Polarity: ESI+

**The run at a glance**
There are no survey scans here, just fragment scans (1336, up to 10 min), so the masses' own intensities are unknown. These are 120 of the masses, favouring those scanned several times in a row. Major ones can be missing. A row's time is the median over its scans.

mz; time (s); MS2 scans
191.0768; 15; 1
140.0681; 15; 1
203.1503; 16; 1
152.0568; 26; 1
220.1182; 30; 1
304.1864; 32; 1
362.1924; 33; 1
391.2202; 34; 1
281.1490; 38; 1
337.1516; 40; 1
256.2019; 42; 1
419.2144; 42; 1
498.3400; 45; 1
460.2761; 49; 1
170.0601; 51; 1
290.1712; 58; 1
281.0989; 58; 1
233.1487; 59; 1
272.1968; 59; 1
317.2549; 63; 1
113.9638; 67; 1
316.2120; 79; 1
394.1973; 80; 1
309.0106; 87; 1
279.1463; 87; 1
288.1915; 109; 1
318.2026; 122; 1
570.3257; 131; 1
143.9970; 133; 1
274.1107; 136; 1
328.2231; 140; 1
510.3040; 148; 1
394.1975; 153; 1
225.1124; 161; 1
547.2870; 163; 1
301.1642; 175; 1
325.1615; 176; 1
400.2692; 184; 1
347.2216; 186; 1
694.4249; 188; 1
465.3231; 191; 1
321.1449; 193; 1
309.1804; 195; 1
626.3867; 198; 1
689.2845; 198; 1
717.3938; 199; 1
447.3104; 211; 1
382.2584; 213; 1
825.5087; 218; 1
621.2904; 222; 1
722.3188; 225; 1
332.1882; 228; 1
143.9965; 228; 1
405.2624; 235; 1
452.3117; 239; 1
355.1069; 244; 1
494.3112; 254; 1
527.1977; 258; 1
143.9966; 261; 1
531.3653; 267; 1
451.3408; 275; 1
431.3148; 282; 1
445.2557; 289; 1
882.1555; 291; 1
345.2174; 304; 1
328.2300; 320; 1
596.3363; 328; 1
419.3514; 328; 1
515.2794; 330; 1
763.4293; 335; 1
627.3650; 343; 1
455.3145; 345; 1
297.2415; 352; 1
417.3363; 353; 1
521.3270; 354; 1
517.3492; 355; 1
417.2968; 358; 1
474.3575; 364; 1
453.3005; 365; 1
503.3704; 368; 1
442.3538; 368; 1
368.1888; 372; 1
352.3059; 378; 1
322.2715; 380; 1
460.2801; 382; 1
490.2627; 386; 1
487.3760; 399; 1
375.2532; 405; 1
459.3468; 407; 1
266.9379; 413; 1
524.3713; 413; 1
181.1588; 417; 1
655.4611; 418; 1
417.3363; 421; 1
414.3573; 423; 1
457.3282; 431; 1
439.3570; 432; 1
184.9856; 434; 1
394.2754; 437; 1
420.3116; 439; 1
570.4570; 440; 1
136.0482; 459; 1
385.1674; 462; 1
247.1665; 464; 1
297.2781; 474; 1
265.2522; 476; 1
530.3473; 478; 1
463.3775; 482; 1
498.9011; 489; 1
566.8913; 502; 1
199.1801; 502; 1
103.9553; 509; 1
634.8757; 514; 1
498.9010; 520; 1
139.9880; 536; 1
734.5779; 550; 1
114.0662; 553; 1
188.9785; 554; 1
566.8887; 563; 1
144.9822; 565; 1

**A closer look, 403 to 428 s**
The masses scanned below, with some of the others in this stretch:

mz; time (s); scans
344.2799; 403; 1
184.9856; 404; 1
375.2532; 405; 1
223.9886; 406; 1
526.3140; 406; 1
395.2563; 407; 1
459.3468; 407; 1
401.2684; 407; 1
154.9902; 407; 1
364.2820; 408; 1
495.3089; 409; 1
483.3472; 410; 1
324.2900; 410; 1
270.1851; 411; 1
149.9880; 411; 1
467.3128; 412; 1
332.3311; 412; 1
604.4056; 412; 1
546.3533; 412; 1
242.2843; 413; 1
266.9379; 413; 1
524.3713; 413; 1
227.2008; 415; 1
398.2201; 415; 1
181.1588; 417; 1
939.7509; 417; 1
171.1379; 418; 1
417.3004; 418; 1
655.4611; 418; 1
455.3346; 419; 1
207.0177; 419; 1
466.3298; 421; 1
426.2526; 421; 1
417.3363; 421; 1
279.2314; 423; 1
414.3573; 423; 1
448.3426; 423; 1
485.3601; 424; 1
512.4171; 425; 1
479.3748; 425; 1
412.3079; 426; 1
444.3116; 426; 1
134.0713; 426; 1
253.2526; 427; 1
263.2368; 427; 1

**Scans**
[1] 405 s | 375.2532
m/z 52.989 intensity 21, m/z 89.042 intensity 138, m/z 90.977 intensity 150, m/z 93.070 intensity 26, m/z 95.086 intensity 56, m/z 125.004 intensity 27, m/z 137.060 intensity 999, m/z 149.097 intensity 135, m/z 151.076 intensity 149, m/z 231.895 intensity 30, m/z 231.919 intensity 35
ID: Tentative composition C23H35O4+.
Assigned peaks:
95.086 = C7H11+
137.060 = C8H9O2+
149.097 = C10H13O+
151.076 = C9H11O2+

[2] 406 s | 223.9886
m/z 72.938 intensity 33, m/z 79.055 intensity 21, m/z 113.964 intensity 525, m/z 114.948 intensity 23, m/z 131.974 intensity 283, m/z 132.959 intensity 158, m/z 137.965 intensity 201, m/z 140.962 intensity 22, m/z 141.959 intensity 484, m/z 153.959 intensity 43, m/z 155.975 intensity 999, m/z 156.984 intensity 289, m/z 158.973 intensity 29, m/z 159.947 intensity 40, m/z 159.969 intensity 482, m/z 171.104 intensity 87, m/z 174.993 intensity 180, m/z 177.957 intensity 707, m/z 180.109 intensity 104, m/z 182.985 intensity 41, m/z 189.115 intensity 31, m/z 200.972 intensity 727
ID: Likely inorganic or metal-containing ion.

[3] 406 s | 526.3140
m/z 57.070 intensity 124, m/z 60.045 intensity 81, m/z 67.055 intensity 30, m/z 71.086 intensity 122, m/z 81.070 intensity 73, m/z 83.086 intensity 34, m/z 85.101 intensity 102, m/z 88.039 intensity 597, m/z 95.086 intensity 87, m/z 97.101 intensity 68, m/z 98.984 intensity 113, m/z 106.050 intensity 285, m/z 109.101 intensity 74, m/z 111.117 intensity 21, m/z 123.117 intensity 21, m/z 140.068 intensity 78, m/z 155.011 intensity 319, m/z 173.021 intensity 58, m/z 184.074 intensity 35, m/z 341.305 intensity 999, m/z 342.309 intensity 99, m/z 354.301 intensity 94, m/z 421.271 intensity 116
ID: A weak lead: LPS 18:0, C24H48NO9P, [M+H]+.
Assigned peaks:
57.070 = C4H9+
60.045 = C2H6NO+
71.086 = C5H11+
81.070 = C6H9+
85.101 = C6H13+
88.039 = C3H6NO2+
95.086 = C7H11+
97.101 = C7H13+
98.984 = H4O4P+
106.050 = C3H8NO3+
109.101 = C8H13+
155.011 = C3H8O5P+
173.021 = C3H10O6P+
341.305 = C21H41O3+
354.301 = C21H40NO3+
421.271 = C21H42O6P+

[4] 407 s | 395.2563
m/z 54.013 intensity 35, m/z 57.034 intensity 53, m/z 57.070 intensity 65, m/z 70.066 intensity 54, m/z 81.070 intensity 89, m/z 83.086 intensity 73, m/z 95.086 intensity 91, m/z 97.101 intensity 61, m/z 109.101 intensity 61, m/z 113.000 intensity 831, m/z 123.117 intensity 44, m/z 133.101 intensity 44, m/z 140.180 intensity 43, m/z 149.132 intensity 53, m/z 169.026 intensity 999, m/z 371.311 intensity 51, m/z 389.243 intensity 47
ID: Ranked ion formulas (unconfirmed): C19H40O6P+, score 0.55. The first would be C19H39O6P as [M+H]+. Under C19H40O6P+: fragment formulas: 169.026 C4H10O5P+, 149.132 C11H17+, 133.101 C10H13+, 123.117 C9H15+, 113.000 CH6O4P+, 109.101 C8H13+, 97.101 C7H13+, 95.086 C7H11+, 83.086 C6H11+, 81.070 C6H9+, 57.070 C4H9+, 57.034 C3H5O+.

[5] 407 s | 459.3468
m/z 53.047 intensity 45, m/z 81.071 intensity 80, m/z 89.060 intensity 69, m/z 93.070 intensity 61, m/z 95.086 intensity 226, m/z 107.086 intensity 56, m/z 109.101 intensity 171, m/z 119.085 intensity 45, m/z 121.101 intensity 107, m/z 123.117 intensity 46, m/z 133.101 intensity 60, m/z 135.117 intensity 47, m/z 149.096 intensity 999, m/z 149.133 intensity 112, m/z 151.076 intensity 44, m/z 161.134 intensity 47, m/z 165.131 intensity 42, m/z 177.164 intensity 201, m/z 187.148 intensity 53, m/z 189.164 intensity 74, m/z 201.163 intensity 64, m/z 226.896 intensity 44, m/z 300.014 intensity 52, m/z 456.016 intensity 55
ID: Likely formula C29H46O4 ([M+H]+, ion C29H47O4+). This scan alone may not settle the call.
Assigned peaks:
81.071 = C6H9+
93.070 = C7H9+
95.086 = C7H11+
107.086 = C8H11+
109.101 = C8H13+
119.085 = C9H11+
121.101 = C9H13+
123.117 = C9H15+
133.101 = C10H13+
135.117 = C10H15+
149.096 = C10H13O+
149.133 = C11H17+
151.076 = C9H11O2+
177.164 = C13H21+
187.148 = C14H19+
189.164 = C14H21+
201.163 = C15H21+

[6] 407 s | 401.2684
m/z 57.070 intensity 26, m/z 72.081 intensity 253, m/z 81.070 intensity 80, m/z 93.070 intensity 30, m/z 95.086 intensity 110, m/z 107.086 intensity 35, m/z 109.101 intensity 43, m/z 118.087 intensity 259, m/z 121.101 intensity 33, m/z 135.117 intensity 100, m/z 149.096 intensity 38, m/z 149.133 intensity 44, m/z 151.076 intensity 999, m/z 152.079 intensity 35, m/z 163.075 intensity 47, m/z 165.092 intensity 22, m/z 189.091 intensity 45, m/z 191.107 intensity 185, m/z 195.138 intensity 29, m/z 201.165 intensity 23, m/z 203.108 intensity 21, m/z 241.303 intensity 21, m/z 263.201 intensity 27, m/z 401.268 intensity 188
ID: Likely formula C25H36O4 ([M+H]+, ion C25H37O4+). Likely class: Prenol lipids.
Assigned peaks:
81.070 = C6H9+
95.086 = C7H11+
109.101 = C8H13+
135.117 = C10H15+
149.133 = C11H17+
151.076 = C9H11O2+
163.075 = C10H11O2+
189.091 = C12H13O2+
191.107 = C12H15O2+
401.268 = C25H37O4+ (precursor)
Possible structures for C25H36O4 [M+H]+ (probability):
0.44 11'-carboxy-gamma-tocotrienol, CC(=CCCC1(C)CCc2cc(O)c(C)c(C)c2O1)CCC=C(C)CCC(=O)O
0.04 COc1cc(C)c2c(c1)CCC(C)(CCC=C(C)CCC=C(C)CCC(=O)O)O2 (in silico)
0.52 not listed

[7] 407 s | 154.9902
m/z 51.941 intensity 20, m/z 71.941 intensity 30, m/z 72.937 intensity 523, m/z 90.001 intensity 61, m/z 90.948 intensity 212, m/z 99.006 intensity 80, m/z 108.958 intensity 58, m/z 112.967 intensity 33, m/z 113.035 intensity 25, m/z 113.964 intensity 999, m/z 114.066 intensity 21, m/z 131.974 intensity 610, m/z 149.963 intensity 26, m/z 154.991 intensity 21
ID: Likely inorganic or metal-containing ion.

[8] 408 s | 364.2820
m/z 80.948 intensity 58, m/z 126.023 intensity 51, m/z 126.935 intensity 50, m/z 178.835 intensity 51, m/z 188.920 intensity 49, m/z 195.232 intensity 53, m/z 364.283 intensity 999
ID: The ion is C20H39NNaO3+. Another ion of the same compound would help confirm this.

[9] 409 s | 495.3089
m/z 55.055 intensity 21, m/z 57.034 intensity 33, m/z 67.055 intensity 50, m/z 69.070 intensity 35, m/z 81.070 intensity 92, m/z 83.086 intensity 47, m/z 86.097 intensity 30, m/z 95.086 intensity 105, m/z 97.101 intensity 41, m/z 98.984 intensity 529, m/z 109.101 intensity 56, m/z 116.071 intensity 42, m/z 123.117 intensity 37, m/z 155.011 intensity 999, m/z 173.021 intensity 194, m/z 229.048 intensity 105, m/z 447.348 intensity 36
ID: Likely formula C24H47O8P ([M+H]+, ion C24H48O8P+). Likely class: Glycerophospholipids.
Assigned peaks:
67.055 = C5H7+
81.070 = C6H9+
83.086 = C6H11+
95.086 = C7H11+
97.101 = C7H13+
98.984 = H4O4P+
109.101 = C8H13+
155.011 = C3H8O5P+
173.021 = C3H10O6P+
229.048 = C6H14O7P+

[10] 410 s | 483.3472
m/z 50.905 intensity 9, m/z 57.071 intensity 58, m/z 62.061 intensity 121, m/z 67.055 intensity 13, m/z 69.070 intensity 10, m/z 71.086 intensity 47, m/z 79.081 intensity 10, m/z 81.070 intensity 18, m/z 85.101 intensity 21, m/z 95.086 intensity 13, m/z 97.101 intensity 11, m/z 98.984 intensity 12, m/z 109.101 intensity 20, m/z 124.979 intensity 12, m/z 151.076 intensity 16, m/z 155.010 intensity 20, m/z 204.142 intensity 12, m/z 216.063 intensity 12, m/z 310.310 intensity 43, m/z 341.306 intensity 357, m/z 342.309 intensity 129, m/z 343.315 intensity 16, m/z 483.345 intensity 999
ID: Tentative composition C31H47O4+. This scan alone may not settle the call.
Assigned peaks:
57.071 = C4H9+
71.086 = C5H11+
81.070 = C6H9+
85.101 = C6H13+
109.101 = C8H13+
151.076 = C9H11O2+
341.306 = C21H41O3+
483.345 = C31H47O4+ (precursor)

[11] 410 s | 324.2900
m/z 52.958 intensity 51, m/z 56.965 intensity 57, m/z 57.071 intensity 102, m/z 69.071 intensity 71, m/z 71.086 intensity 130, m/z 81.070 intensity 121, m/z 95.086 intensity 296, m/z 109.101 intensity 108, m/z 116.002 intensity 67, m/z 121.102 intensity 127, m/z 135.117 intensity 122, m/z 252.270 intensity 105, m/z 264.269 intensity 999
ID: The ion is C20H38NO2+. Likely class: Sphingolipids.
Assigned peaks:
57.071 = C4H9+
69.071 = C5H9+
71.086 = C5H11+
81.070 = C6H9+
95.086 = C7H11+
109.101 = C8H13+
121.102 = C9H13+
135.117 = C10H15+
252.270 = C17H34N+ (C3H4O2 lost)
264.269 = C18H34N+ (C2H4O2 lost)

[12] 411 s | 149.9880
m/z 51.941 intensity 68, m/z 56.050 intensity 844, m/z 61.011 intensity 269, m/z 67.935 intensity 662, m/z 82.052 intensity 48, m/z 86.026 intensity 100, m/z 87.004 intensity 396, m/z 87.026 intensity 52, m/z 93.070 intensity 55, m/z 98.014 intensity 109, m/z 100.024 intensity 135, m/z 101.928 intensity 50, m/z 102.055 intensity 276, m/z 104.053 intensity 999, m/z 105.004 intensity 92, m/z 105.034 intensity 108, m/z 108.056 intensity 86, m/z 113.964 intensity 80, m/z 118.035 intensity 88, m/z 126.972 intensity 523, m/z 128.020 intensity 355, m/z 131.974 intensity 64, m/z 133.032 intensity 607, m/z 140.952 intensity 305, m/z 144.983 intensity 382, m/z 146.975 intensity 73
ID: Unknown.

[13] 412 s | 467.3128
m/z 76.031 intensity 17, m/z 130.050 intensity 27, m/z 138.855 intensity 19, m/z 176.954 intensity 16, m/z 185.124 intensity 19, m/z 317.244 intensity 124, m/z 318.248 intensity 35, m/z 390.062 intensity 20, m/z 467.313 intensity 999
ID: Tentative composition C28H44NaO4+. This scan alone may not settle the call.
Assigned peaks:
76.031 = C6H4+•
317.244 = C19H34NaO2+
467.313 = C28H44NaO4+ (precursor)

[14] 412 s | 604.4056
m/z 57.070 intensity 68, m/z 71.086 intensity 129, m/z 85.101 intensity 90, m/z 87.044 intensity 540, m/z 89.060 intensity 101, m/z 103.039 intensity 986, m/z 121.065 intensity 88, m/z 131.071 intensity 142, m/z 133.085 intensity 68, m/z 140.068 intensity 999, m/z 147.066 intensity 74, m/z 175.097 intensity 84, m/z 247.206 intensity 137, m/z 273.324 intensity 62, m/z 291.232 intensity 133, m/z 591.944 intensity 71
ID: Likely formula C31H54O10 ([M+NH4]+, ion C31H58NO10+). Likely class: Phenol ethers.
Assigned peaks:
57.070 = C4H9+
71.086 = C5H11+
85.101 = C6H13+
87.044 = C4H7O2+
89.060 = C4H9O2+
103.039 = C4H7O3+
121.065 = C8H9O+
131.071 = C6H11O3+
133.085 = C6H13O3+
147.066 = C6H11O4+
175.097 = C8H15O4+
247.206 = C17H27O+
291.232 = C19H31O2+
Possible structures for C31H54O10 [M+NH4]+ (probability):
0.50 CCCCCCCCCc1ccc(OCCOCCOCCOCCOCCOCCOCCOCC(=O)O)cc1
0.07 CCC(C)CCC(CC)c1ccc(OCCOCCOCCOCCOCCOCCOCCOCC(=O)O)cc1
0.43 not listed

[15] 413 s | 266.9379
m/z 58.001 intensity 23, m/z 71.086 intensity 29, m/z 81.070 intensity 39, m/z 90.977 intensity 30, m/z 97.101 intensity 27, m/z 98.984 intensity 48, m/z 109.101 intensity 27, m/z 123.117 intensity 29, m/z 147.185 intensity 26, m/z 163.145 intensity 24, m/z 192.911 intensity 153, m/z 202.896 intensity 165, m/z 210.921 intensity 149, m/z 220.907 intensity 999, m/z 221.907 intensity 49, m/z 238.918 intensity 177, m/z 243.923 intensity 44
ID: Likely inorganic or metal-containing ion.

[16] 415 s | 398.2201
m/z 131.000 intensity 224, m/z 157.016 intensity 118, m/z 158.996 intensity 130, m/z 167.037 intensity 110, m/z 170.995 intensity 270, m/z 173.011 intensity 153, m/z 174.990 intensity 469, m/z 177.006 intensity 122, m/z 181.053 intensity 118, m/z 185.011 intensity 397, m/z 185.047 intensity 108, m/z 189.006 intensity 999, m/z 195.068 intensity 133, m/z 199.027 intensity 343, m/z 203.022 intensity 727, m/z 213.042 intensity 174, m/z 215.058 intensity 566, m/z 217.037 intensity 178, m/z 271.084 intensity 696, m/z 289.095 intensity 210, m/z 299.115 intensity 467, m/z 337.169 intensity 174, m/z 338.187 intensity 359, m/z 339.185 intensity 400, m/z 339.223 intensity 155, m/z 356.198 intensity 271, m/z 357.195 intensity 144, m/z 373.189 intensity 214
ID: Unknown.

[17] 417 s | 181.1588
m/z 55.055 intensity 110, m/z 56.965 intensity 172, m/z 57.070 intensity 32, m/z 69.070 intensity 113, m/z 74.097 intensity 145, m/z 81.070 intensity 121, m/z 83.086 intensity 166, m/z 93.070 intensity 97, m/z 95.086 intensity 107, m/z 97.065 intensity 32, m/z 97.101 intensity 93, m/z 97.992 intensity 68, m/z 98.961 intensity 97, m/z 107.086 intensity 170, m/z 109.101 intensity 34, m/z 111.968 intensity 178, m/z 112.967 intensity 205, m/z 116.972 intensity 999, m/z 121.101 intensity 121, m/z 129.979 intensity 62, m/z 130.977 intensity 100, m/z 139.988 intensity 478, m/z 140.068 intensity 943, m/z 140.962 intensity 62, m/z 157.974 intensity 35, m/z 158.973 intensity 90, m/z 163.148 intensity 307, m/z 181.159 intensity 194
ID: The ion is C12H21O+. This scan alone may not settle the call. Much of the strong signal is not assigned to this ion.

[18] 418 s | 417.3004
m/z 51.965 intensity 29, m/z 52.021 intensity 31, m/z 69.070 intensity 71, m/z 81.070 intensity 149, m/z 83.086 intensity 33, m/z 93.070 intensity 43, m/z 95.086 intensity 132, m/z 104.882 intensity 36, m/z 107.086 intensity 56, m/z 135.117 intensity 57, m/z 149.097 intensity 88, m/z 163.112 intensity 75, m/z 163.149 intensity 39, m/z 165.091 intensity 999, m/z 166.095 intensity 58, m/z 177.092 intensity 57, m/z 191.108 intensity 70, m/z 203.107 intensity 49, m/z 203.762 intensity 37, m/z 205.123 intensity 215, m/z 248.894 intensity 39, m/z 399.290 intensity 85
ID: The ion is C26H41O4+.
Assigned peaks:
69.070 = C5H9+
81.070 = C6H9+
93.070 = C7H9+
95.086 = C7H11+
107.086 = C8H11+
135.117 = C10H15+
149.097 = C10H13O+
163.112 = C11H15O+
165.091 = C10H13O2+
177.092 = C11H13O2+
191.108 = C12H15O2+
203.107 = C13H15O2+
205.123 = C13H17O2+
399.290 = C26H39O3+ (H2O lost)

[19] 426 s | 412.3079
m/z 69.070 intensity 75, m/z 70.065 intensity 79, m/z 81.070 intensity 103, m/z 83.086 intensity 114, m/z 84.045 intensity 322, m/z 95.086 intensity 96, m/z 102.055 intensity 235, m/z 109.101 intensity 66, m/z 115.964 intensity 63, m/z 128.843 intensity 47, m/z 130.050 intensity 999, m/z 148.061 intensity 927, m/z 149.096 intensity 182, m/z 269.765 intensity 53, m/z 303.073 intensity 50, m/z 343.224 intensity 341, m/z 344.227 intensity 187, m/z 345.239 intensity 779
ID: A weak lead: FA 18:1 amide of glutamic acid, C23H41NO5, [M+H]+.
Assigned peaks:
69.070 = C5H9+
70.065 = C4H8N+
81.070 = C6H9+
83.086 = C6H11+
84.045 = C4H6NO+
95.086 = C7H11+
102.055 = C4H8NO2+
109.101 = C8H13+
130.050 = C5H8NO3+
148.061 = C5H10NO4+
149.096 = C10H13O+

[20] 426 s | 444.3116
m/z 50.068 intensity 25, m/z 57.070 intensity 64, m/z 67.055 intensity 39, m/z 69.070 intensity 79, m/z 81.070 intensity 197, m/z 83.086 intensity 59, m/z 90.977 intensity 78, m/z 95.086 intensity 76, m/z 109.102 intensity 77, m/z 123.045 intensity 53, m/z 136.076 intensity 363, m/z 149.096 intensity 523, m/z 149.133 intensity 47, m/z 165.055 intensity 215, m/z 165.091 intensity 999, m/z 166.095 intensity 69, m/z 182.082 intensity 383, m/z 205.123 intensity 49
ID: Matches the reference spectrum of FA 18:2 amide of tyrosine: C27H41NO4, ion [M+H]+. The chain is known only by its carbons and double bonds.
Assigned peaks:
57.070 = C4H9+
67.055 = C5H7+
69.070 = C5H9+
81.070 = C6H9+
83.086 = C6H11+
95.086 = C7H11+
109.102 = C8H13+
123.045 = C7H7O2+
136.076 = C8H10NO+
149.096 = C10H13O+
149.133 = C11H17+
165.055 = C9H9O3+
165.091 = C10H13O2+
182.082 = C9H12NO3+
205.123 = C13H17O2+

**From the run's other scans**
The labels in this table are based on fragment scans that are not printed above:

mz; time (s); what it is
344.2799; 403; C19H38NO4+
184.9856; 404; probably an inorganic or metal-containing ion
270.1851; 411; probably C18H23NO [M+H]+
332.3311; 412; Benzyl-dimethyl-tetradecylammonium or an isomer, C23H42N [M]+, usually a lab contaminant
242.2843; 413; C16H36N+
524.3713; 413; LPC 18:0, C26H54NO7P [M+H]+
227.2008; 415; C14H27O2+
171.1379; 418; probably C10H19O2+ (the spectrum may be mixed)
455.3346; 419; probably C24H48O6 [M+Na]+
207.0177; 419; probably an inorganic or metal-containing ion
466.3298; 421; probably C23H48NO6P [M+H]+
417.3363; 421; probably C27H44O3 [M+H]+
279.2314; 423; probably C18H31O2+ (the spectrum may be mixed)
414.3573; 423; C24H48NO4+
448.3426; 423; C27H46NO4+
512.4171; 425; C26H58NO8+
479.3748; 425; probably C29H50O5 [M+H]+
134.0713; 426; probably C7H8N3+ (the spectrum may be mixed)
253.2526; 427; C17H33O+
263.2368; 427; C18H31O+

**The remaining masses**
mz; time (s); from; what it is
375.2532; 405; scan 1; tentatively C23H35O4+
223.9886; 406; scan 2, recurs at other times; probably an inorganic or metal-containing ion (perhaps background, or a peak's tail)
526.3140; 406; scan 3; tentatively LPS 18:0, C24H48NO9P [M+H]+
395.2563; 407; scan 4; not assigned
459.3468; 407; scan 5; probably C29H46O4 [M+H]+
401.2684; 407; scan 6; probably C25H36O4 [M+H]+
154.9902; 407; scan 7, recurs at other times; probably an inorganic or metal-containing ion (perhaps background, or a peak's tail)
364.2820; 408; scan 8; probably C20H39NNaO3+
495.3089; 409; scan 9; probably C24H47O8P [M+H]+
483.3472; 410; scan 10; tentatively C31H47O4+
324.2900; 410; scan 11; C20H38NO2+
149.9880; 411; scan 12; not assigned
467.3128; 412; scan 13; tentatively C28H44NaO4+
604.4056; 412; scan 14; probably C31H54O10 [M+NH4]+
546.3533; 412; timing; probably [M+Na]+ of the molecule that gives 524.3713 (LPC 18:0)
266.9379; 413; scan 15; probably an inorganic or metal-containing ion
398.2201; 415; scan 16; not assigned
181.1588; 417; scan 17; probably C12H21O+ (the spectrum may be mixed)
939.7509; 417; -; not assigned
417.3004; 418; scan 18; C26H41O4+
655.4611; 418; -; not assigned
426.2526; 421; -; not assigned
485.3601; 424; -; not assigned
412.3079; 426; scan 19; tentatively FA 18:1 amide of glutamic acid, C23H41NO5 [M+H]+
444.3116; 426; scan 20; putatively FA 18:2 amide of tyrosine, C27H41NO4 [M+H]+

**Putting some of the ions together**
- At 413 s, 2 masses probably come from one molecule, LPC 18:0 (C26H54NO7P): 524.3713 [M+H]+ and 546.3533 [M+Na]+.